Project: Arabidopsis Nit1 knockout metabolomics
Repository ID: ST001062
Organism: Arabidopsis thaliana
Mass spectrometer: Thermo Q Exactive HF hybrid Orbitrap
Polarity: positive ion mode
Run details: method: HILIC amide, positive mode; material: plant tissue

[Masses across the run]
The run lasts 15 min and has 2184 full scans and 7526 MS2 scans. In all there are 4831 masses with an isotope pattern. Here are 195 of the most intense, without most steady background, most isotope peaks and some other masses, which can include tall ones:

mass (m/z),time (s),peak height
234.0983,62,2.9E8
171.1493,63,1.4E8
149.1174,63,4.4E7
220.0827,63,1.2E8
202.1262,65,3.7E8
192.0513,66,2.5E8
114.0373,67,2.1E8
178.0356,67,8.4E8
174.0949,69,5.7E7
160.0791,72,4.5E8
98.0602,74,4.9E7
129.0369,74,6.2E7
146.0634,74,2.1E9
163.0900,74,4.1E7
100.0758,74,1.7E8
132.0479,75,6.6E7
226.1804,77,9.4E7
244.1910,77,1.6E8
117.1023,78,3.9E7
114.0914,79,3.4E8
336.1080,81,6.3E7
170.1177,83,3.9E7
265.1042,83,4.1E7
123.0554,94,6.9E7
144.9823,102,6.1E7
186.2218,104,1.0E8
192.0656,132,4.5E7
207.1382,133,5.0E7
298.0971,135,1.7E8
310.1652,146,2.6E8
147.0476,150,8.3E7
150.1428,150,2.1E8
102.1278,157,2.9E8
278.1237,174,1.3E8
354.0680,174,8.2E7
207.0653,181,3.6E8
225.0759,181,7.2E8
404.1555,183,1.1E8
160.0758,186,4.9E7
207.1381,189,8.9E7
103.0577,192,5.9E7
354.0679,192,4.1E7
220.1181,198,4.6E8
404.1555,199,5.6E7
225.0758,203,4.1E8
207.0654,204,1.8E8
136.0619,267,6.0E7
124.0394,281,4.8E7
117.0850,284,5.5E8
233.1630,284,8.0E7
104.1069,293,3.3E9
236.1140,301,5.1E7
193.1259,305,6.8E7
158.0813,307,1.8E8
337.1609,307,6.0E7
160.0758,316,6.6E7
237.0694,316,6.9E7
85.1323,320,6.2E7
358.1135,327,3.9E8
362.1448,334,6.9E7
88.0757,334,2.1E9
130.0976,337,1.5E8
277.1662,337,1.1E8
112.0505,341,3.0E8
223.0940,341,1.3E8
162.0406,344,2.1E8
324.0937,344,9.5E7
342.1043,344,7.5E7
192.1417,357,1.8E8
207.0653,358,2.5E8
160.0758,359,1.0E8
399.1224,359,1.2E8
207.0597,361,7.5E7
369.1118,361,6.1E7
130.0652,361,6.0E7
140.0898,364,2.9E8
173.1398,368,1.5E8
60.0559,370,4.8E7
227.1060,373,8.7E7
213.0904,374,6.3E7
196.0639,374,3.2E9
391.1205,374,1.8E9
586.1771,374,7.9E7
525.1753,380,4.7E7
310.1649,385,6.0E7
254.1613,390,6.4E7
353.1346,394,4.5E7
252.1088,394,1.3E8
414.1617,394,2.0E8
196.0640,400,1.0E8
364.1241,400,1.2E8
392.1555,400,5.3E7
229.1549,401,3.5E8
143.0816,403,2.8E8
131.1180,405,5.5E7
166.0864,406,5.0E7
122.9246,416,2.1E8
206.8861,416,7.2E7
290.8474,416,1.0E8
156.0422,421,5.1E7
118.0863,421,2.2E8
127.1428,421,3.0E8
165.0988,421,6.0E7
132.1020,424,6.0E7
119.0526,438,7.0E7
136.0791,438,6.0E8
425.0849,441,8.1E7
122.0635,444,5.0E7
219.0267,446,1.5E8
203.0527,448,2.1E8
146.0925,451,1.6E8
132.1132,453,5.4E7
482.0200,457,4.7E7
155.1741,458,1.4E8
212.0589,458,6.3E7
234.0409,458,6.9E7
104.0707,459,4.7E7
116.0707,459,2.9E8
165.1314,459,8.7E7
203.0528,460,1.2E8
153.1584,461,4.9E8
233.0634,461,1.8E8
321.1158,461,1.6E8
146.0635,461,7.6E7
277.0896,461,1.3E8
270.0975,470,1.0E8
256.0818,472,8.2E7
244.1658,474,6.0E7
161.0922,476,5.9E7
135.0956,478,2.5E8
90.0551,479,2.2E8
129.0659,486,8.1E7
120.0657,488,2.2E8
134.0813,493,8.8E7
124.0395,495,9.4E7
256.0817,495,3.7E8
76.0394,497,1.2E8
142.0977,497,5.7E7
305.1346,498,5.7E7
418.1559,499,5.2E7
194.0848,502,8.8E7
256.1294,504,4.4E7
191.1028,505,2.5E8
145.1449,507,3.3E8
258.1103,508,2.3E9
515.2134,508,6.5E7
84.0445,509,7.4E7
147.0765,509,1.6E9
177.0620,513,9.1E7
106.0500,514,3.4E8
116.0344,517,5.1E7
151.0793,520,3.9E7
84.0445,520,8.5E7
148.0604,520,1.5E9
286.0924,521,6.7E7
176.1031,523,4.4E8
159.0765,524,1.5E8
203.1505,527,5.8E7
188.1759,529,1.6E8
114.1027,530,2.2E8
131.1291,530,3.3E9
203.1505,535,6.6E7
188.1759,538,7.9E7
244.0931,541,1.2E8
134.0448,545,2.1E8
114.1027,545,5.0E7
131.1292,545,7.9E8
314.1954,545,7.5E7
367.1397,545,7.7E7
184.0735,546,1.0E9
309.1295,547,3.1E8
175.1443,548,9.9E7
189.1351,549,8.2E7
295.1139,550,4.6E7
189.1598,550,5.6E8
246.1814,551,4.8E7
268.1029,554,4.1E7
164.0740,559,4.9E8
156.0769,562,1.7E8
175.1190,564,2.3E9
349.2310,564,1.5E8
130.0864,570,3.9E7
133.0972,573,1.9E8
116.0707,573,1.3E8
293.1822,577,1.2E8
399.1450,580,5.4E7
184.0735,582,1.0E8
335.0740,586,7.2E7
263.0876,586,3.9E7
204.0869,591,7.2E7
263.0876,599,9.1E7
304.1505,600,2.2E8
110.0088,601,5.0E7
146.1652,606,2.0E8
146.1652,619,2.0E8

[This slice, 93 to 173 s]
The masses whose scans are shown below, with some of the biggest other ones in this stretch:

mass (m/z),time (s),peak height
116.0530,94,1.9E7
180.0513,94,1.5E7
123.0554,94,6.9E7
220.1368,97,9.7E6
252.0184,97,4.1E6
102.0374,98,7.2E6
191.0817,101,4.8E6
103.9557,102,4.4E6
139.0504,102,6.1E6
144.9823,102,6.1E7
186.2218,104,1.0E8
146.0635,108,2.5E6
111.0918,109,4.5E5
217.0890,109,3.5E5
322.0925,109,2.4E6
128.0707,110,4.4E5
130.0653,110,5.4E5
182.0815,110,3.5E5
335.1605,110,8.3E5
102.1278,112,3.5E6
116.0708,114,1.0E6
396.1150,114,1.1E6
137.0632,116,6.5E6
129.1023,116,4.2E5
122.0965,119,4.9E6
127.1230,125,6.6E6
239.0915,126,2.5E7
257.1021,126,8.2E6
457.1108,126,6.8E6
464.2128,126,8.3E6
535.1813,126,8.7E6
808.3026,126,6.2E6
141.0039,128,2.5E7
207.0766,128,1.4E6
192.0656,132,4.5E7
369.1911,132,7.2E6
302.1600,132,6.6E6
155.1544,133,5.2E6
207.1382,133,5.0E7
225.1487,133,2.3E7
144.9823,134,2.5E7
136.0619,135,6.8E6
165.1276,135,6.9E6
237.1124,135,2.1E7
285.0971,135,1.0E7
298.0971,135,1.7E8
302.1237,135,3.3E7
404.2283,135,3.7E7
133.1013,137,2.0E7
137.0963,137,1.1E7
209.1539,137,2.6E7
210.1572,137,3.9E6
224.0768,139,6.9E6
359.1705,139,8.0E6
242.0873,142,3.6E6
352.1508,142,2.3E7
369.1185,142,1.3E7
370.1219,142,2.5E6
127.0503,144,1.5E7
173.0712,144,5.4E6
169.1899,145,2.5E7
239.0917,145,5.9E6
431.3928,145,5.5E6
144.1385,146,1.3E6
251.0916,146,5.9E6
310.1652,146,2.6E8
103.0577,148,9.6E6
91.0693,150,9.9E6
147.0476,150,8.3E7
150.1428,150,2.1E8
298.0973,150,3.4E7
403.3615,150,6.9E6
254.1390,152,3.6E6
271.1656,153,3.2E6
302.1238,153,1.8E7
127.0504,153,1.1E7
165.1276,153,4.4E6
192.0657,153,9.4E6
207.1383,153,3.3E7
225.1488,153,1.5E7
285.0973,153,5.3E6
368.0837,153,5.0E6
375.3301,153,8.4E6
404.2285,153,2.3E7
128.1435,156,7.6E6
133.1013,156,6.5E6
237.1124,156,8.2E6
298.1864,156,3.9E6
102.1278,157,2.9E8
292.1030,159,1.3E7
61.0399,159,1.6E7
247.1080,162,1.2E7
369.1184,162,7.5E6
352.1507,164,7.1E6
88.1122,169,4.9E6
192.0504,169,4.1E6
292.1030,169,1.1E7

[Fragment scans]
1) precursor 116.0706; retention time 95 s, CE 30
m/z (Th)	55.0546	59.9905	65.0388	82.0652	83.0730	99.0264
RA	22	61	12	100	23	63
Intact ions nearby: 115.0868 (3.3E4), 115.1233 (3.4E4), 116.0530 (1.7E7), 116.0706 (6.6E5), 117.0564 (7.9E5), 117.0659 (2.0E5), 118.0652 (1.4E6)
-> Ion formula C5H10NO2+; adduct and structure open. The spectrum may be mixed.

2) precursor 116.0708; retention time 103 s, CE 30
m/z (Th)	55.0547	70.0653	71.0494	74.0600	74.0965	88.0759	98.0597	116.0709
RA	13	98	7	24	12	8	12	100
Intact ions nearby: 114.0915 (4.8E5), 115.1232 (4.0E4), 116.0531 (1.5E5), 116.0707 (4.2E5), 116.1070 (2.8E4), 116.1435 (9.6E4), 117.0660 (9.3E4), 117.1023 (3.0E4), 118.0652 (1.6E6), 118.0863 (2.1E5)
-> Likely Proline, O=C(O)C1CCCN1 or a close isomer (C5H9NO2, [M+H]+). Likely class: Carboxylic acids and derivatives.
Peaks:
55.0547 = C4H7+ loss of CH3NO2
70.0653 = C4H8N+ loss of CH2O2
71.0494 = C4H7O+ loss of CH3NO
74.0600 = C3H8NO+ loss of C2H2O
88.0759 = C4H10NO+ loss of CO
98.0597 = C5H8NO+ loss of H2O
116.0709 = C5H10NO2+ precursor
Possible structures for C5H9NO2 [M+H]+ (probability):
Proline, O=C(O)C1CCCN1 (0.39)
2-(prop-1-enylamino)acetic acid, CC=CNCC(=O)O (0.03)
something else (0.58)

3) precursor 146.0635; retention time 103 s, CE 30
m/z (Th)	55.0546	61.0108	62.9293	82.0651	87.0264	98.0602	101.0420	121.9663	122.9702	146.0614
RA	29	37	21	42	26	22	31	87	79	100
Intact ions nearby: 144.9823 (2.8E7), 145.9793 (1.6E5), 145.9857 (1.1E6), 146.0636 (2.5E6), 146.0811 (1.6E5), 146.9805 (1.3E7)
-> Losses from the precursor: CH3NO to 101.0420, CH4S to 98.0602. By mass alone: 98.0602 C5H8NO+, 82.0651 C5H8N+, 55.0546 C4H7+.

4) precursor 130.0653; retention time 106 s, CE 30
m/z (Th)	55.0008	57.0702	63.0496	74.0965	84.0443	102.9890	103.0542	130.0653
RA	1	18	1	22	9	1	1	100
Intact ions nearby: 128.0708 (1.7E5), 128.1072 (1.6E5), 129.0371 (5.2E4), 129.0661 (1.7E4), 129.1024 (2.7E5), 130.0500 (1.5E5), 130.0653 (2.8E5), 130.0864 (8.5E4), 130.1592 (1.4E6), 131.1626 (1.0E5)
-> Ion formula probably C9H8N+. The spectrum may be mixed.

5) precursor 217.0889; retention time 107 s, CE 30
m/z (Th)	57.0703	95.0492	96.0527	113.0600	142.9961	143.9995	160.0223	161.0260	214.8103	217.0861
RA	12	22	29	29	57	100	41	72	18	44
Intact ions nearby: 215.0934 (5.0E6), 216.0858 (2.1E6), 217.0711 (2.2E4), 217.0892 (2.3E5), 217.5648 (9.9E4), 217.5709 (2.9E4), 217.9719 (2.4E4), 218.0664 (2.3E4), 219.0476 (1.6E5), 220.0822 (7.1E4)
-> Likely magnesium adduct ion: MgC4H16N3O4Na+.

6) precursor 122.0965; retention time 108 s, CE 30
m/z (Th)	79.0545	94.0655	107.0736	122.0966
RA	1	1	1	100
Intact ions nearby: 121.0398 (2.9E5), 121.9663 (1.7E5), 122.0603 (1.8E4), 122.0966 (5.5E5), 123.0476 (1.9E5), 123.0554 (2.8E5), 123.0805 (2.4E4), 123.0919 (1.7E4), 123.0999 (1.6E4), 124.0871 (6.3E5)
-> Likely formula C8H11N ([M+H]+, ion C8H12N+).
Peaks:
79.0545 = C6H7+ loss of C2H5N
94.0655 = C6H8N+ loss of C2H4
107.0736 = C7H9N+•
122.0966 = C8H12N+ precursor
Possible structures for C8H11N [M+H]+ (probability):
5-Ethyl-2-methylpyridine, CCc1ccc(C)nc1 (0.37)
2,4,6-Trimethylpyridine, Cc1cc(C)nc(C)c1 (0.05)
2-Ethyl-5-methylpyridine, CCc1ccc(C)cn1 (0.05)
something else (0.53)

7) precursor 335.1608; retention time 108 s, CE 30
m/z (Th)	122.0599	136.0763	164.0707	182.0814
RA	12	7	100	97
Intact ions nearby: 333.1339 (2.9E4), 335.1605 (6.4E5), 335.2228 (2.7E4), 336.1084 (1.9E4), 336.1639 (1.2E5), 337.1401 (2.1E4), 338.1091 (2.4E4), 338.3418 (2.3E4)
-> Ion formula C17H23N2O5+; adduct and structure open.
Peaks:
122.0599 = C7H8NO+
136.0763 = C8H10NO+
164.0707 = C9H10NO2+
182.0814 = C9H12NO3+
Possible structures for C17H22N2O5 [M+H]+ (probability):
CC(=O)c1c(C)[nH]c(C(=O)N2CC3COCCC3(C(=O)O)C2)c1C (0.34)
something else (0.66)

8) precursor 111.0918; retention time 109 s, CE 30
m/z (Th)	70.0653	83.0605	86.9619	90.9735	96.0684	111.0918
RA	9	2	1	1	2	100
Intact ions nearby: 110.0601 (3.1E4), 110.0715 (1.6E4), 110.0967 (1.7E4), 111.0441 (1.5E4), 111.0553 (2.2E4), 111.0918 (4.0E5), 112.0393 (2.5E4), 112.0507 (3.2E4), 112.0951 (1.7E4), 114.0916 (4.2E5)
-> Ion formula C6H11N2+; adduct and structure open.
Peaks:
70.0653 = C4H8N+ loss of C2H3N
83.0605 = C4H7N2+ loss of C2H4
111.0918 = C6H11N2+ precursor

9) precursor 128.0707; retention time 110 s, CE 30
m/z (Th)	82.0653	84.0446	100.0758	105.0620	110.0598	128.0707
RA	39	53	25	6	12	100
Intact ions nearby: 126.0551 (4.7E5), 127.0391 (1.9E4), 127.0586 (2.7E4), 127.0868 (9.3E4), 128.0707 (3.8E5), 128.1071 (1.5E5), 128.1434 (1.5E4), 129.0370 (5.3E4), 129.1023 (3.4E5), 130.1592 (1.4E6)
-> Likely formula C6H9NO2 ([M+H]+, ion C6H10NO2+).
Peaks:
82.0653 = C5H8N+ loss of CH2O2
84.0446 = C4H6NO+ loss of C2H4O
100.0758 = C5H10NO+ loss of CO
110.0598 = C6H8NO+ loss of H2O
128.0707 = C6H10NO2+ precursor

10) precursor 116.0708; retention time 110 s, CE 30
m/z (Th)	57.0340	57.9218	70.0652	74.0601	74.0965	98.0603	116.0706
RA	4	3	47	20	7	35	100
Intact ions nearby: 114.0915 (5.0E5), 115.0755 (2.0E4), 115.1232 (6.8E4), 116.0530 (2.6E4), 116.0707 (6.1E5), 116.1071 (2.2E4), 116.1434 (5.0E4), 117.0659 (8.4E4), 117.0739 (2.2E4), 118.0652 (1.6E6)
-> Likely formula C5H9NO2 ([M+H]+, ion C5H10NO2+).
Peaks:
57.0340 = C3H5O+ loss of C2H5NO
70.0652 = C4H8N+ loss of CH2O2
74.0601 = C3H8NO+ loss of C2H2O
98.0603 = C5H8NO+ loss of H2O
116.0706 = C5H10NO2+ precursor

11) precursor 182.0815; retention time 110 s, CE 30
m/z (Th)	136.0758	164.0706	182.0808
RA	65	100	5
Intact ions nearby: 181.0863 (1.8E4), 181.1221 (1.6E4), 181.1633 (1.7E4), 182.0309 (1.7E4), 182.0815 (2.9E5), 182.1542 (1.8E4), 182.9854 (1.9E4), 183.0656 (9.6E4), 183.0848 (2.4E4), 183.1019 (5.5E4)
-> Appears at about the same time as scan 7, whose fragments include this mass, so it may be a piece broken off in the ion source. Going by this scan only: Likely formula C9H11NO3 ([M+H]+, ion C9H12NO3+).
Peaks:
136.0758 = C8H10NO+ loss of CH2O2
164.0706 = C9H10NO2+ loss of H2O
182.0808 = C9H12NO3+ precursor
Possible structures for C9H11NO3 [M+H]+ (probability):
Tyrosine, NC(Cc1ccc(O)cc1)C(=O)O (0.13)
something else (0.87)

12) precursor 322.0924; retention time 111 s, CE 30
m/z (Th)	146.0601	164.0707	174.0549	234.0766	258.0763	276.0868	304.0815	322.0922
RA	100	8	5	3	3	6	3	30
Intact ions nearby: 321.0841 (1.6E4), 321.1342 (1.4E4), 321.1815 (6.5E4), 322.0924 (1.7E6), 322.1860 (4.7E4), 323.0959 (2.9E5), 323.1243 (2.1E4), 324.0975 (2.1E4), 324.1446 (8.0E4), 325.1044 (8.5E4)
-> Ion formula C15H16NO7+; adduct and structure open.
Peaks:
146.0601 = C9H8NO+
164.0707 = C9H10NO2+
174.0549 = C10H8NO2+
276.0868 = C14H14NO5+ loss of CH2O2
322.0922 = C15H16NO7+ precursor
Possible structures (probability):
O=C1OC2C(O)COC2(O)C1(O)Cc1c[nH]c2cccc(O)c12 as [M+H]+ (in silico) (0.08)
O=C(OC1=C(CO)N=C2C=CC=CC21)C1OC(O)(CO)C(O)C1O as [M+H-H2O]+ (0.03)
something else (0.89)

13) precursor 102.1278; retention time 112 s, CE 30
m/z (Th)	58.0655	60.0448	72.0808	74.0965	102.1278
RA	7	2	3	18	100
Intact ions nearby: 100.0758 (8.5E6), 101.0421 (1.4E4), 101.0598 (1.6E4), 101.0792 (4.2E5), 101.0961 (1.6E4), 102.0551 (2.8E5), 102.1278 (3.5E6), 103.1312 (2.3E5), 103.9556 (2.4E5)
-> Likely formula C6H15N ([M+H]+, ion C6H16N+). Likely class: Organonitrogen compounds.
Peaks:
58.0655 = C3H8N+ loss of C3H8
72.0808 = C4H10N+ loss of C2H6
74.0965 = C4H12N+ loss of C2H4
102.1278 = C6H16N+ precursor
Possible structures for C6H15N [M+H]+ (probability):
Triethylamine, CCN(CC)CC (0.45)
something else (0.55)

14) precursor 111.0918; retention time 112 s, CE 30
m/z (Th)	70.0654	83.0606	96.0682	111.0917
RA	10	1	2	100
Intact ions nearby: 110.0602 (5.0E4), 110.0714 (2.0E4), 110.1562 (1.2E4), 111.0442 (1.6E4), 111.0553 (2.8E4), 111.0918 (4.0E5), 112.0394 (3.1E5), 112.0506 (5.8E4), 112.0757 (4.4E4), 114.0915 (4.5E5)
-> Ion formula C6H11N2+; adduct and structure open.
Peaks:
70.0654 = C4H8N+ loss of C2H3N
83.0606 = C4H7N2+ loss of C2H4
111.0917 = C6H11N2+ precursor

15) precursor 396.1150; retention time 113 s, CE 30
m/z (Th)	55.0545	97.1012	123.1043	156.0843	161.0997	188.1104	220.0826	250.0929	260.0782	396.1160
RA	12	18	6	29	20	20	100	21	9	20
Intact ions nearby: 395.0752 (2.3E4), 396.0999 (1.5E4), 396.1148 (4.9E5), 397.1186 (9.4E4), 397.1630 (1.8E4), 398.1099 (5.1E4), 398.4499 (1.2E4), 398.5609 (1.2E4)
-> Ranked ion formulas (unconfirmed): C15H26NO7S2+, score 0.14. Losses from the precursor: C6H8O6 to 220.0826. By mass alone: 97.1012 C7H13+, 55.0545 C4H7+.

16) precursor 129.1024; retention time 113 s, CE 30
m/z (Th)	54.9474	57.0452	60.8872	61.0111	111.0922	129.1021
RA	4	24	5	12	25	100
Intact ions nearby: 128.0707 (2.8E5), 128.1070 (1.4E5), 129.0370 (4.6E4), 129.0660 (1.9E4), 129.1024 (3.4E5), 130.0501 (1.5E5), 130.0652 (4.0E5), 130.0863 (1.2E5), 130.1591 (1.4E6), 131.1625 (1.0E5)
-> Ion formula C6H13N2O+; adduct and structure open.
Peaks:
57.0452 = C2H5N2+ loss of C4H8O
111.0922 = C6H11N2+ loss of H2O
129.1021 = C6H13N2O+ precursor

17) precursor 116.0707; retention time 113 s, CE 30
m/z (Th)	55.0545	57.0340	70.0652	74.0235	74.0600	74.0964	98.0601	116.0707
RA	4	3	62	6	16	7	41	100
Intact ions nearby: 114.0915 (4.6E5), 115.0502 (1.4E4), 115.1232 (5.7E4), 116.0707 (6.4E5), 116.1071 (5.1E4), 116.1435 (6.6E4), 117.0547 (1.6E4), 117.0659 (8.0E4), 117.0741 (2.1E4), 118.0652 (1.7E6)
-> Likely formula C5H9NO2 ([M+H]+, ion C5H10NO2+).
Peaks:
55.0545 = C4H7+ loss of CH3NO2
57.0340 = C3H5O+ loss of C2H5NO
70.0652 = C4H8N+ loss of CH2O2
74.0235 = C2H4NO2+ loss of C3H6
74.0600 = C3H8NO+ loss of C2H2O
98.0601 = C5H8NO+ loss of H2O
116.0707 = C5H10NO2+ precursor

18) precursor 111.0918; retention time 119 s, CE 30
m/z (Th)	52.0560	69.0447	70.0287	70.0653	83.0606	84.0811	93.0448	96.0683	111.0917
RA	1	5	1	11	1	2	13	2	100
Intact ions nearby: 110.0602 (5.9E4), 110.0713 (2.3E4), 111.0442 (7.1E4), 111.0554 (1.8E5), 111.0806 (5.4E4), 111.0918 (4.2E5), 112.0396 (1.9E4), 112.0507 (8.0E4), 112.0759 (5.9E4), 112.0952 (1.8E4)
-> Ion formula C6H11N2+; adduct and structure open.
Peaks:
69.0447 = C3H5N2+ loss of C3H6
70.0653 = C4H8N+ loss of C2H3N
83.0606 = C4H7N2+ loss of C2H4
84.0811 = C5H10N+ loss of HCN
111.0917 = C6H11N2+ precursor

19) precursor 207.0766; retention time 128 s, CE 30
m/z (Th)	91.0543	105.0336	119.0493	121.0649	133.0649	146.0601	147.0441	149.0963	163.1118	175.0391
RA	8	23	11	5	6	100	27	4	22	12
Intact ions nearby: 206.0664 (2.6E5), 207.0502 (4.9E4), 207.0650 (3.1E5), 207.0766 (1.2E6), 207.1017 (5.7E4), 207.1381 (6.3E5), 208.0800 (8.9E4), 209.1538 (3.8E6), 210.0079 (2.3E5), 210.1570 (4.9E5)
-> Likely formula C10H10N2O3 ([M+H]+, ion C10H11N2O3+).
Peaks:
91.0543 = C7H7+
105.0336 = C7H5O+
119.0493 = C8H7O+ loss of C2H4N2O2
121.0649 = C8H9O+ loss of C2H2N2O2
133.0649 = C9H9O+ loss of CH2N2O2
146.0601 = C9H8NO+ loss of CH3NO2
147.0441 = C9H7O2+ loss of CH4N2O

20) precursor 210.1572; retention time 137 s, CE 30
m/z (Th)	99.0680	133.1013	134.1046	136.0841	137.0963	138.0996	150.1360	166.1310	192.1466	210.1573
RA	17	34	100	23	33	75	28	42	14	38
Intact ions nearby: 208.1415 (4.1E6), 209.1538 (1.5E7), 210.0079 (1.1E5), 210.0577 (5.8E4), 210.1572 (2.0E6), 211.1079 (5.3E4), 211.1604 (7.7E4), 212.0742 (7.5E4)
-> Ion formula C13H21O2+; adduct and structure open. The selected precursor is its M+1 isotope peak.

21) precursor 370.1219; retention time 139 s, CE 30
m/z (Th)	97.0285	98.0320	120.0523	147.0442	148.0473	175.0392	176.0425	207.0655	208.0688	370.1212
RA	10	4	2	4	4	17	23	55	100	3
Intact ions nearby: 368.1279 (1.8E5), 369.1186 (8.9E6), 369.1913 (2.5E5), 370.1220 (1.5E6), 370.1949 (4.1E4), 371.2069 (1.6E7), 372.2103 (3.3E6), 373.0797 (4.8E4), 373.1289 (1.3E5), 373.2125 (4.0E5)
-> Ion formula C17H21O9+; adduct and structure open. The selected precursor is its M+1 isotope peak.

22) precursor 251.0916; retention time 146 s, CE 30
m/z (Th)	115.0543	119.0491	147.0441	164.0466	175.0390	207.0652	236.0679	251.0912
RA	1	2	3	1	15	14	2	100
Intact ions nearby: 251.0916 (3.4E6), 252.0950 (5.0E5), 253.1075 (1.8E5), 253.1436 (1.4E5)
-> Ion formula C13H15O5+; adduct and structure open.
Peaks:
119.0491 = C8H7O+
147.0441 = C9H7O2+
175.0390 = C10H7O3+ loss of C3H8O2
207.0652 = C11H11O4+ loss of C2H4O
236.0679 = C12H12O5+•
251.0912 = C13H15O5+ precursor

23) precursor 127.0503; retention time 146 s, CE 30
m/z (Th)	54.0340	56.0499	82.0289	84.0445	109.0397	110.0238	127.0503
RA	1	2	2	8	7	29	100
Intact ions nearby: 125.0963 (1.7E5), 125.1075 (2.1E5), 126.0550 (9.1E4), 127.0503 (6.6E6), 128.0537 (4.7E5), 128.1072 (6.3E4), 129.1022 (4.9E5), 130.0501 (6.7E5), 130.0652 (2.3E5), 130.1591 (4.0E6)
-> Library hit: Thymine; C5H6N2O2; [M+H]+; Cc1cnc(O)nc1O. No standard was run, so an isomer is possible. (Diazines).
Peaks:
54.0340 = C3H4N+ loss of C2H3NO2
56.0499 = C3H6N+ loss of C2HNO2
82.0289 = C4H4NO+ loss of CH3NO
84.0445 = C4H6NO+ loss of HNCO
109.0397 = C5H5N2O+ loss of H2O
110.0238 = C5H4NO2+ loss of NH3
127.0503 = C5H7N2O2+ precursor

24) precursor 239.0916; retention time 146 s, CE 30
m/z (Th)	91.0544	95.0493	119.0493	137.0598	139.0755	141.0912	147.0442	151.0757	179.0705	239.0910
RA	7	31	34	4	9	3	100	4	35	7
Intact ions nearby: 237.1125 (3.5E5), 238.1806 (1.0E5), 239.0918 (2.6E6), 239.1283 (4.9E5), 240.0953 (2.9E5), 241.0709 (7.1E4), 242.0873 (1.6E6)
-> Ion formula C12H15O5+; adduct and structure open.
Peaks:
91.0544 = C7H7+
95.0493 = C6H7O+
119.0493 = C8H7O+
139.0755 = C8H11O2+
147.0442 = C9H7O2+ loss of C3H8O3
151.0757 = C9H11O2+ loss of C3H4O3
179.0705 = C10H11O3+ loss of C2H4O2
239.0910 = C12H15O5+ precursor

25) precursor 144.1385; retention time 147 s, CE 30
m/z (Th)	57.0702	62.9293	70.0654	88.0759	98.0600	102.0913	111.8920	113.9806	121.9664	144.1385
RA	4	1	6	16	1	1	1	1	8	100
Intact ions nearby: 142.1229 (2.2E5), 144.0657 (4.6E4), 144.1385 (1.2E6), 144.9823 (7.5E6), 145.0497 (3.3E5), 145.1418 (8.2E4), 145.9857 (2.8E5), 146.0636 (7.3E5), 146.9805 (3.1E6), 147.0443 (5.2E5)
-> Likely formula C8H17NO ([M+H]+, ion C8H18NO+).
Peaks:
57.0702 = C4H9+ loss of C4H9NO
70.0654 = C4H8N+ loss of C4H10O
88.0759 = C4H10NO+ loss of C4H8
102.0913 = C5H12NO+ loss of C3H6
144.1385 = C8H18NO+ precursor

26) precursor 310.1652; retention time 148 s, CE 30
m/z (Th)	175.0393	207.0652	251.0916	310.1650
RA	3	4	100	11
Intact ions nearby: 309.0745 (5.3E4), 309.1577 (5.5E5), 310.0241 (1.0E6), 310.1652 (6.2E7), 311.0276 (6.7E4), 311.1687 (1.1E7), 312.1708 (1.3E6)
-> Best structure, with high confidence: Sinapine, COc1cc(C=CC(=O)OCC[N+](C)(C)C)cc(OC)c1O (C16H24NO5, [M]+). Likely class: Cinnamic acids and derivatives.
Peaks:
251.0916 = C13H15O5+ (piece *CCOC(=O)C=Cc1cc(OC)c(O)c(OC)c1)
310.1650 = C16H24NO5+ precursor
Possible structures for C16H24NO5 [M]+ (probability):
Sinapine, COc1cc(C=CC(=O)OCC[N+](C)(C)C)cc(OC)c1O (0.94)
something else (0.06)

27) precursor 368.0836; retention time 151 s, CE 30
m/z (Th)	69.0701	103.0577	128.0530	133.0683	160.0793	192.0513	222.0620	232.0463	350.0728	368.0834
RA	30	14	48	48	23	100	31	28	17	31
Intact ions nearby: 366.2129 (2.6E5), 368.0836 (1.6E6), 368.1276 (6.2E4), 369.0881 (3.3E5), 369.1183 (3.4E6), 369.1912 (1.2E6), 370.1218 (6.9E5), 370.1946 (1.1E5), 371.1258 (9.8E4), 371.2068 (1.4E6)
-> Ion formula probably C13H22NO7S2+.
Peaks:
69.0701 = C5H9+
103.0577 = C5H11S+
128.0530 = C6H10NS+
133.0683 = C6H13OS+
160.0793 = C7H14NOS+
192.0513 = C7H14NOS2+
350.0728 = C13H20NO6S2+ loss of H2O
368.0834 = C13H22NO7S2+ precursor

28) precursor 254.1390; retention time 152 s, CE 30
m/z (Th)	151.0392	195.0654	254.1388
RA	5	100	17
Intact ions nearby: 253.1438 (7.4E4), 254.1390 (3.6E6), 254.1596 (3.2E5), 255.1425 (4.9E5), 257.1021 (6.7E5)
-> Likely formula C13H20NO4 ([M]+, ion C13H20NO4+).
Peaks:
151.0392 = C8H7O3+
195.0654 = C10H11O4+ loss of C3H9N
254.1388 = C13H20NO4+ precursor
Possible structures for C13H20NO4 [M]+ (probability):
2-(4-hydroxy-3-methoxybenzoyl)oxyethyl-trimethylazanium, COc1cc(C(=O)OCC[N+](C)(C)C)ccc1O (in silico) (0.15)
something else (0.85)

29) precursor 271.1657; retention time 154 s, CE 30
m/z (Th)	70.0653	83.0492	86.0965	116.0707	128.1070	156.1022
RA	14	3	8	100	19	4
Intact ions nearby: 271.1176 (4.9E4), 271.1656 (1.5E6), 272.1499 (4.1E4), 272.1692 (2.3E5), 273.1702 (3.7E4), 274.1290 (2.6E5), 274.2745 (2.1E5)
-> Likely formula C13H22N2O4 ([M+H]+, ion C13H23N2O4+). Likely class: Carboxylic acids and derivatives.
Peaks:
70.0653 = C4H8N+
86.0965 = C5H12N+
116.0707 = C5H10NO2+
128.1070 = C7H14NO+
Possible structures for C13H22N2O4 [M+H]+ (probability):
CC(=O)NC(CC(C)C)C(=O)N1CCCC1C(=O)O (0.10)
CCC(C)C(NC(C)=O)C(=O)N1CCCC1C(=O)O (in silico) (0.07)
something else (0.83)

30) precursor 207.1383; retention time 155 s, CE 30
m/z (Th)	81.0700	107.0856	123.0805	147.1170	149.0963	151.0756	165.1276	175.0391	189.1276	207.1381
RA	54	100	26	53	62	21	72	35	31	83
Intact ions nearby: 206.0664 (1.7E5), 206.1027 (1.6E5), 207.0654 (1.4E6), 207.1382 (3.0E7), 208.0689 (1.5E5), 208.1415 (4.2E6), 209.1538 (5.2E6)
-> Ion formula C13H19O2+; adduct and structure open.
Peaks:
81.0700 = C6H9+
107.0856 = C8H11+
123.0805 = C8H11O+ loss of C5H8O
147.1170 = C11H15+ loss of C2H4O2
149.0963 = C10H13O+ loss of C3H6O
151.0756 = C9H11O2+ loss of C4H8
165.1276 = C11H17O+ loss of C2H2O
189.1276 = C13H17O+ loss of H2O
207.1381 = C13H19O2+ precursor

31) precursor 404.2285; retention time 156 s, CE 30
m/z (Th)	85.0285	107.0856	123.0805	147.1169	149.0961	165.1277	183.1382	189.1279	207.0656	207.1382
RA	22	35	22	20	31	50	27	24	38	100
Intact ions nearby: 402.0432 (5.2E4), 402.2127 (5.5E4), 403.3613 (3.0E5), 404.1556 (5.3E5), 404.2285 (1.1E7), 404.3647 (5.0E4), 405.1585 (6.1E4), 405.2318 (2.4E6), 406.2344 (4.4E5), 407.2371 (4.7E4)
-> Likely formula C19H30O8 ([M+NH4]+, ion C19H34NO8+).
Peaks:
85.0285 = C4H5O2+
107.0856 = C8H11+
123.0805 = C8H11O+
147.1169 = C11H15+
149.0961 = C10H13O+
165.1277 = C11H17O+
183.1382 = C11H19O2+
189.1279 = C13H17O+
207.0656 = C11H11O4+
207.1382 = C13H19O2+
Possible structures for C19H30O8 [M+NH4]+ (probability):
CC(=O)C=CC12OC1(C)CC(OC1OC(CO)C(O)C(O)C1O)CC2(C)C (0.09)
Sonchuionoside C, CC(=O)C=CC1=C(C)C(O)C(OC2OC(CO)C(O)C(O)C2O)CC1(C)C (0.03)
something else (0.88)

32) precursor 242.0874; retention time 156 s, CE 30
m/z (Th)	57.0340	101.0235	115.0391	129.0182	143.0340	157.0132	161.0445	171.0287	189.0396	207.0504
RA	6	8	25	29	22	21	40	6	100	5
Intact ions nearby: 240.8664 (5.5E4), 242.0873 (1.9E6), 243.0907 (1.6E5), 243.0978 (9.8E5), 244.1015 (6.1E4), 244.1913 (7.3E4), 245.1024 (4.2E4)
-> Likely formula C7H12O8 ([M+NH4]+, ion C7H16NO8+).
Peaks:
57.0340 = C3H5O+
101.0235 = C4H5O3+
115.0391 = C5H7O3+
129.0182 = C5H5O4+
143.0340 = C6H7O4+
157.0132 = C6H5O5+
161.0445 = C6H9O5+
171.0287 = C7H7O5+
189.0396 = C7H9O6+ loss of 2 H2O + NH3
207.0504 = C7H11O7+ loss of H2O + NH3
Possible structures for C7H12O8 [M+NH4]+ (probability):
2,3,5-trihydroxy-4-methoxyhexanedioic acid, COC(C(O)C(=O)O)C(O)C(O)C(=O)O (0.07)
3,4,5,6-tetrahydroxy-4-methoxyoxane-2-carboxylic acid, COC1(O)C(O)C(O)OC(C(=O)O)C1O (0.04)
3,4,5,6-tetrahydroxy-3-methoxyoxane-2-carboxylic acid, COC1(O)C(C(=O)O)OC(O)C(O)C1O (0.04)
2,3,4-trihydroxy-5-methoxyhexanedioic acid, COC(C(=O)O)C(O)C(O)C(O)C(=O)O (in silico) (0.03)
something else (0.82)

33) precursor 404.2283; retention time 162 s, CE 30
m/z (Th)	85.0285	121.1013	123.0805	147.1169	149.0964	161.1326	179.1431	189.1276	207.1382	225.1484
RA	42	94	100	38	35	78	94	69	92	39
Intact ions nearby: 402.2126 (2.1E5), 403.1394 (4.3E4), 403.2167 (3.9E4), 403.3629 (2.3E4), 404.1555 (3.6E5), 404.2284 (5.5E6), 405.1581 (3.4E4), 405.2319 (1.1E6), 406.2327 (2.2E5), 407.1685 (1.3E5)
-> Likely formula C19H30O8 ([M+NH4]+, ion C19H34NO8+).
Peaks:
85.0285 = C4H5O2+
121.1013 = C9H13+
123.0805 = C8H11O+
147.1169 = C11H15+
149.0964 = C10H13O+
161.1326 = C12H17+
179.1431 = C12H19O+
189.1276 = C13H17O+
207.1382 = C13H19O2+
225.1484 = C13H21O3+

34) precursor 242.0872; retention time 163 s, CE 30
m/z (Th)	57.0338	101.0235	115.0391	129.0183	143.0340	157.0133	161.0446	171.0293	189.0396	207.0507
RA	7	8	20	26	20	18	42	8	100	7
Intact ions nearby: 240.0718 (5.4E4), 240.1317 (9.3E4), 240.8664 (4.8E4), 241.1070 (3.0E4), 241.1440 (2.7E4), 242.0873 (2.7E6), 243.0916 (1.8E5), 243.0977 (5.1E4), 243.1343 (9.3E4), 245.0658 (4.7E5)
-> Likely formula C7H12O8 ([M+NH4]+, ion C7H16NO8+).
Peaks:
57.0338 = C3H5O+
101.0235 = C4H5O3+
115.0391 = C5H7O3+
129.0183 = C5H5O4+
143.0340 = C6H7O4+
157.0133 = C6H5O5+
161.0446 = C6H9O5+
171.0293 = C7H7O5+
189.0396 = C7H9O6+ loss of 2 H2O + NH3
207.0507 = C7H11O7+ loss of H2O + NH3
Possible structures for C7H12O8 [M+NH4]+ (probability):
2,3,5-trihydroxy-4-methoxyhexanedioic acid, COC(C(O)C(=O)O)C(O)C(O)C(=O)O (0.07)
3,4,5,6-tetrahydroxy-4-methoxyoxane-2-carboxylic acid, COC1(O)C(O)C(O)OC(C(=O)O)C1O (0.04)
3,4,5,6-tetrahydroxy-3-methoxyoxane-2-carboxylic acid, COC1(O)C(C(=O)O)OC(O)C(O)C1O (0.04)
2,3,4-trihydroxy-5-methoxyhexanedioic acid, COC(C(=O)O)C(O)C(O)C(O)C(=O)O (in silico) (0.03)
something else (0.82)

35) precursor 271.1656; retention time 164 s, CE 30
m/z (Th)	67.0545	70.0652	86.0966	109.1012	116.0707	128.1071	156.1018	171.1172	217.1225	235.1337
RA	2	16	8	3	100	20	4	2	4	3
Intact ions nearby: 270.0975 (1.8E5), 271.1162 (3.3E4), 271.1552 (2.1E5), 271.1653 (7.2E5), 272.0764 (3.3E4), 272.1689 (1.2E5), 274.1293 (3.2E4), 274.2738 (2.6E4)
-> Likely formula C13H22N2O4 ([M+H]+, ion C13H23N2O4+). Likely class: Carboxylic acids and derivatives.
Peaks:
70.0652 = C4H8N+
86.0966 = C5H12N+
116.0707 = C5H10NO2+
128.1071 = C7H14NO+
Possible structures for C13H22N2O4 [M+H]+ (probability):
CC(=O)NC(CC(C)C)C(=O)N1CCCC1C(=O)O (0.10)
CCC(C)C(NC(C)=O)C(=O)N1CCCC1C(=O)O (in silico) (0.07)
something else (0.83)

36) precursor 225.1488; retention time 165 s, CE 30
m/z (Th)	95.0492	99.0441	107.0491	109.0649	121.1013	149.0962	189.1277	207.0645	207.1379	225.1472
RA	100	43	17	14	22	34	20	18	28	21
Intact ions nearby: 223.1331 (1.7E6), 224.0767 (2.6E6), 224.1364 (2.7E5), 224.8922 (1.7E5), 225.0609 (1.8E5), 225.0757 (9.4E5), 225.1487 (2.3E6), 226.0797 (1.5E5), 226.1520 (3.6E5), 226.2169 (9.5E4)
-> Comes out with scan 33, which has this ion among its fragments, so it may be a piece formed before the scan. Without that clue: Ion formula C13H21O3+; adduct and structure open.
Peaks:
95.0492 = C6H7O+
99.0441 = C5H7O2+
107.0491 = C7H7O+
109.0649 = C7H9O+
121.1013 = C9H13+
149.0962 = C10H13O+ loss of C3H8O2
189.1277 = C13H17O+ loss of 2 H2O
207.1379 = C13H19O2+ loss of H2O
225.1472 = C13H21O3+ precursor

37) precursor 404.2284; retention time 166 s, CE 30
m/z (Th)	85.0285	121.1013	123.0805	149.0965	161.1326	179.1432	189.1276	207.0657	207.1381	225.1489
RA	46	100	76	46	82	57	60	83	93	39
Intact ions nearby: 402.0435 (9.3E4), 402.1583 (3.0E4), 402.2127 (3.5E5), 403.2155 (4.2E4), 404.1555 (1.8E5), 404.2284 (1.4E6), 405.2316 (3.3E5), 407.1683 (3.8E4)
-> Likely formula C19H30O8 ([M+NH4]+, ion C19H34NO8+).
Peaks:
85.0285 = C4H5O2+
121.1013 = C9H13+
123.0805 = C8H11O+
149.0965 = C10H13O+
161.1326 = C12H17+
179.1432 = C12H19O+
189.1276 = C13H17O+
207.0657 = C11H11O4+
207.1381 = C13H19O2+
225.1489 = C13H21O3+

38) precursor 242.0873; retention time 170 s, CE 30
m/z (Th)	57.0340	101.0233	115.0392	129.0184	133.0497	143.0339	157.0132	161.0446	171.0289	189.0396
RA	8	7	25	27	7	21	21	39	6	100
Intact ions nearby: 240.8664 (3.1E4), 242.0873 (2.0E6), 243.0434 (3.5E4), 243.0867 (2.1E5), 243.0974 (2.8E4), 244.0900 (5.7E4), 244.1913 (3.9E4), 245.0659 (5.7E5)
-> Likely formula C7H12O8 ([M+NH4]+, ion C7H16NO8+).
Peaks:
57.0340 = C3H5O+
101.0233 = C4H5O3+
115.0392 = C5H7O3+
129.0184 = C5H5O4+
133.0497 = C5H9O4+
143.0339 = C6H7O4+
157.0132 = C6H5O5+
161.0446 = C6H9O5+
171.0289 = C7H7O5+
189.0396 = C7H9O6+ loss of 2 H2O + NH3
Possible structures for C7H12O8 [M+NH4]+ (probability):
2,3,5-trihydroxy-4-methoxyhexanedioic acid, COC(C(O)C(=O)O)C(O)C(O)C(=O)O (0.07)
3,4,5,6-tetrahydroxy-4-methoxyoxane-2-carboxylic acid, COC1(O)C(O)C(O)OC(C(=O)O)C1O (0.04)
3,4,5,6-tetrahydroxy-3-methoxyoxane-2-carboxylic acid, COC1(O)C(C(=O)O)OC(O)C(O)C1O (0.04)
2,3,4-trihydroxy-5-methoxyhexanedioic acid, COC(C(=O)O)C(O)C(O)C(O)C(=O)O (in silico) (0.03)
something else (0.82)

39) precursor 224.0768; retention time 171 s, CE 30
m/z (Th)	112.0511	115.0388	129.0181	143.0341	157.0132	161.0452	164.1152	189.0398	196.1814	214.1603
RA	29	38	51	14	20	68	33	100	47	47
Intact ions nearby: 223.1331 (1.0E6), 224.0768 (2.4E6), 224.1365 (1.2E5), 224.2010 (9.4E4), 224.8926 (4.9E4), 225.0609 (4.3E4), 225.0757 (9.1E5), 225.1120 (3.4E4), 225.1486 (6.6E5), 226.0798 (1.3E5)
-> Likely formula C7H10O7 ([M+NH4]+, ion C7H14NO7+).
Peaks:
115.0388 = C5H7O3+
129.0181 = C5H5O4+
143.0341 = C6H7O4+
157.0132 = C6H5O5+
161.0452 = C6H9O5+ loss of CH5NO2
189.0398 = C7H9O6+ loss of H2O + NH3

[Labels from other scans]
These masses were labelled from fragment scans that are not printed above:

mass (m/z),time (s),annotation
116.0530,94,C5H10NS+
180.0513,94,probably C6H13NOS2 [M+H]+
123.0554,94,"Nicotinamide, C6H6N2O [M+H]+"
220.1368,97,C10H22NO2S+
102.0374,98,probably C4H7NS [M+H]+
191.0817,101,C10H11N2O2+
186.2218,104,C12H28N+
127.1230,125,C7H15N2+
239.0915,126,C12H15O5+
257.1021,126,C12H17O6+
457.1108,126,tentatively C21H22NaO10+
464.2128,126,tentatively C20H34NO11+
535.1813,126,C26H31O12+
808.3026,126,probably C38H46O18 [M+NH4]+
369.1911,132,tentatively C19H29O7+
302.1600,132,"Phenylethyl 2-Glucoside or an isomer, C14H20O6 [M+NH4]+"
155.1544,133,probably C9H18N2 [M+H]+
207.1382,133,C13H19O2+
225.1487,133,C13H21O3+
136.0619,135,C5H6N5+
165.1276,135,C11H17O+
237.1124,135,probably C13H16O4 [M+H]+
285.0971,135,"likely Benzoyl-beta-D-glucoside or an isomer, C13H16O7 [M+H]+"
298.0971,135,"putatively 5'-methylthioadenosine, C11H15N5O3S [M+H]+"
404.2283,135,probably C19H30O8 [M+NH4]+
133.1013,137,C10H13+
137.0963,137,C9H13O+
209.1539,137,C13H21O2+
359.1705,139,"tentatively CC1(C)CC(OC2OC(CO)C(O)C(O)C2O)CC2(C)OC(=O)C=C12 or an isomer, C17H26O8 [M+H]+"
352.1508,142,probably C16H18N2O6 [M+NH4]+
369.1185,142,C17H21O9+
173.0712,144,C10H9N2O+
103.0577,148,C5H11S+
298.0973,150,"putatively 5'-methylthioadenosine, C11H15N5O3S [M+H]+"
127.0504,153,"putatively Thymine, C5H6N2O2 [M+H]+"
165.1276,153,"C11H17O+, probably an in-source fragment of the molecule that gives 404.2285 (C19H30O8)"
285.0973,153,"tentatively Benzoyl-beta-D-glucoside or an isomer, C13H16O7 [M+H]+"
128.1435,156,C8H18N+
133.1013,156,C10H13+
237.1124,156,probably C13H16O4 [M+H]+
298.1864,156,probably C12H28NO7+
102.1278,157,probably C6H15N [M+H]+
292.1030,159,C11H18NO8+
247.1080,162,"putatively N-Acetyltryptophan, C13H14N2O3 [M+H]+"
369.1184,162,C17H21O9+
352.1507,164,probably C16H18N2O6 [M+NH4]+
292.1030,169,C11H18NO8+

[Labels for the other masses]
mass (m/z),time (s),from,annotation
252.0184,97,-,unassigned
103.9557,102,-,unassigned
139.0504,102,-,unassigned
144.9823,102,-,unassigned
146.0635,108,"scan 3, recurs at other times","unassigned (perhaps background, or a peak's tail)"
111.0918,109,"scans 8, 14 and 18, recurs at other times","C6H11N2+ (perhaps background, or a peak's tail)"
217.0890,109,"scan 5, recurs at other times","probably a magnesium adduct ion (perhaps background, or a peak's tail)"
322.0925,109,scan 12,C15H16NO7+
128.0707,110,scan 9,probably C6H9NO2 [M+H]+
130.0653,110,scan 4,tentatively C9H8N+ (the spectrum may be mixed)
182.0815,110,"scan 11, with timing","C9H12NO3+, probably an in-source fragment of the molecule that gives 335.1605 (C17H23N2O5+)"
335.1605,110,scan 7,C17H23N2O5+
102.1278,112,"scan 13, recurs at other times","probably C6H15N [M+H]+ (perhaps background, or a peak's tail)"
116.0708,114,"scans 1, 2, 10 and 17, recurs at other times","likely Proline or an isomer, C5H9NO2 [M+H]+ (perhaps background, or a peak's tail)"
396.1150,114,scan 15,unassigned
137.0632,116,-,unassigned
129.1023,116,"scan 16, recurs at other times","C6H13N2O+ (perhaps background, or a peak's tail)"
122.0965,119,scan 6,probably C8H11N [M+H]+
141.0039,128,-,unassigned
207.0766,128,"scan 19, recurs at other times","probably C10H10N2O3 [M+H]+ (perhaps background, or a peak's tail)"
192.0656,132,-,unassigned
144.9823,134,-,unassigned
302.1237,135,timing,probably [M+NH4]+ of the molecule that gives 285.0971 (likely Benzoyl-beta-D-glucoside or an isomer)
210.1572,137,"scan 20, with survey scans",probably an isotope peak of 209.1539
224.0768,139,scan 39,probably C7H10O7 [M+NH4]+
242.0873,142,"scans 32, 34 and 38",probably C7H12O8 [M+NH4]+
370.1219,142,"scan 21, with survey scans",probably an isotope peak of 369.1185
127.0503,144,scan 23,"putatively Thymine, C5H6N2O2 [M+H]+"
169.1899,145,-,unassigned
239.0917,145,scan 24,C12H15O5+
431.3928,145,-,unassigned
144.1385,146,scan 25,probably C8H17NO [M+H]+
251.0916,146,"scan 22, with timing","C13H15O5+, probably an in-source fragment of the molecule that gives 310.1652 (Sinapine)"
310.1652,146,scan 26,"Sinapine, C16H24NO5 [M]+"
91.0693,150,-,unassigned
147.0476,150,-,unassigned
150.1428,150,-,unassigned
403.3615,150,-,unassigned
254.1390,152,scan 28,probably C13H20NO4 [M]+
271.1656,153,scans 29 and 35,probably C13H22N2O4 [M+H]+
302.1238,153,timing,probably [M+NH4]+ of the molecule that gives 285.0973 (tentatively Benzoyl-beta-D-glucoside or an isomer)
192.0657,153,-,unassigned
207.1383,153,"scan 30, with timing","C13H19O2+, probably an in-source fragment of the molecule that gives 404.2285 (C19H30O8)"
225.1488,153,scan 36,C13H21O3+
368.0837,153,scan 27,tentatively C13H22NO7S2+
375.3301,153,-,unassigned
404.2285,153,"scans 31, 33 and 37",probably C19H30O8 [M+NH4]+
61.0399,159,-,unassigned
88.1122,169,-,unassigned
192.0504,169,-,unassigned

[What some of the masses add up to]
- At 135 s, 2 masses probably come from one molecule, likely Benzoyl-beta-D-glucoside or an isomer (C13H16O7): 285.0971 [M+H]+ and 302.1237 [M+NH4]+.
- At 146 s, 2 masses probably come from one molecule, Sinapine (C16H24NO5): 310.1652 [M]+ and 251.0916 fragment.
- At 153 s, 2 masses probably come from one molecule, tentatively Benzoyl-beta-D-glucoside or an isomer (C13H16O7): 285.0973 [M+H]+ and 302.1238 [M+NH4]+.
- At 153 s, 3 masses probably come from one molecule, C19H30O8: 404.2285 [M+NH4]+, 165.1276 fragment and 207.1383 fragment.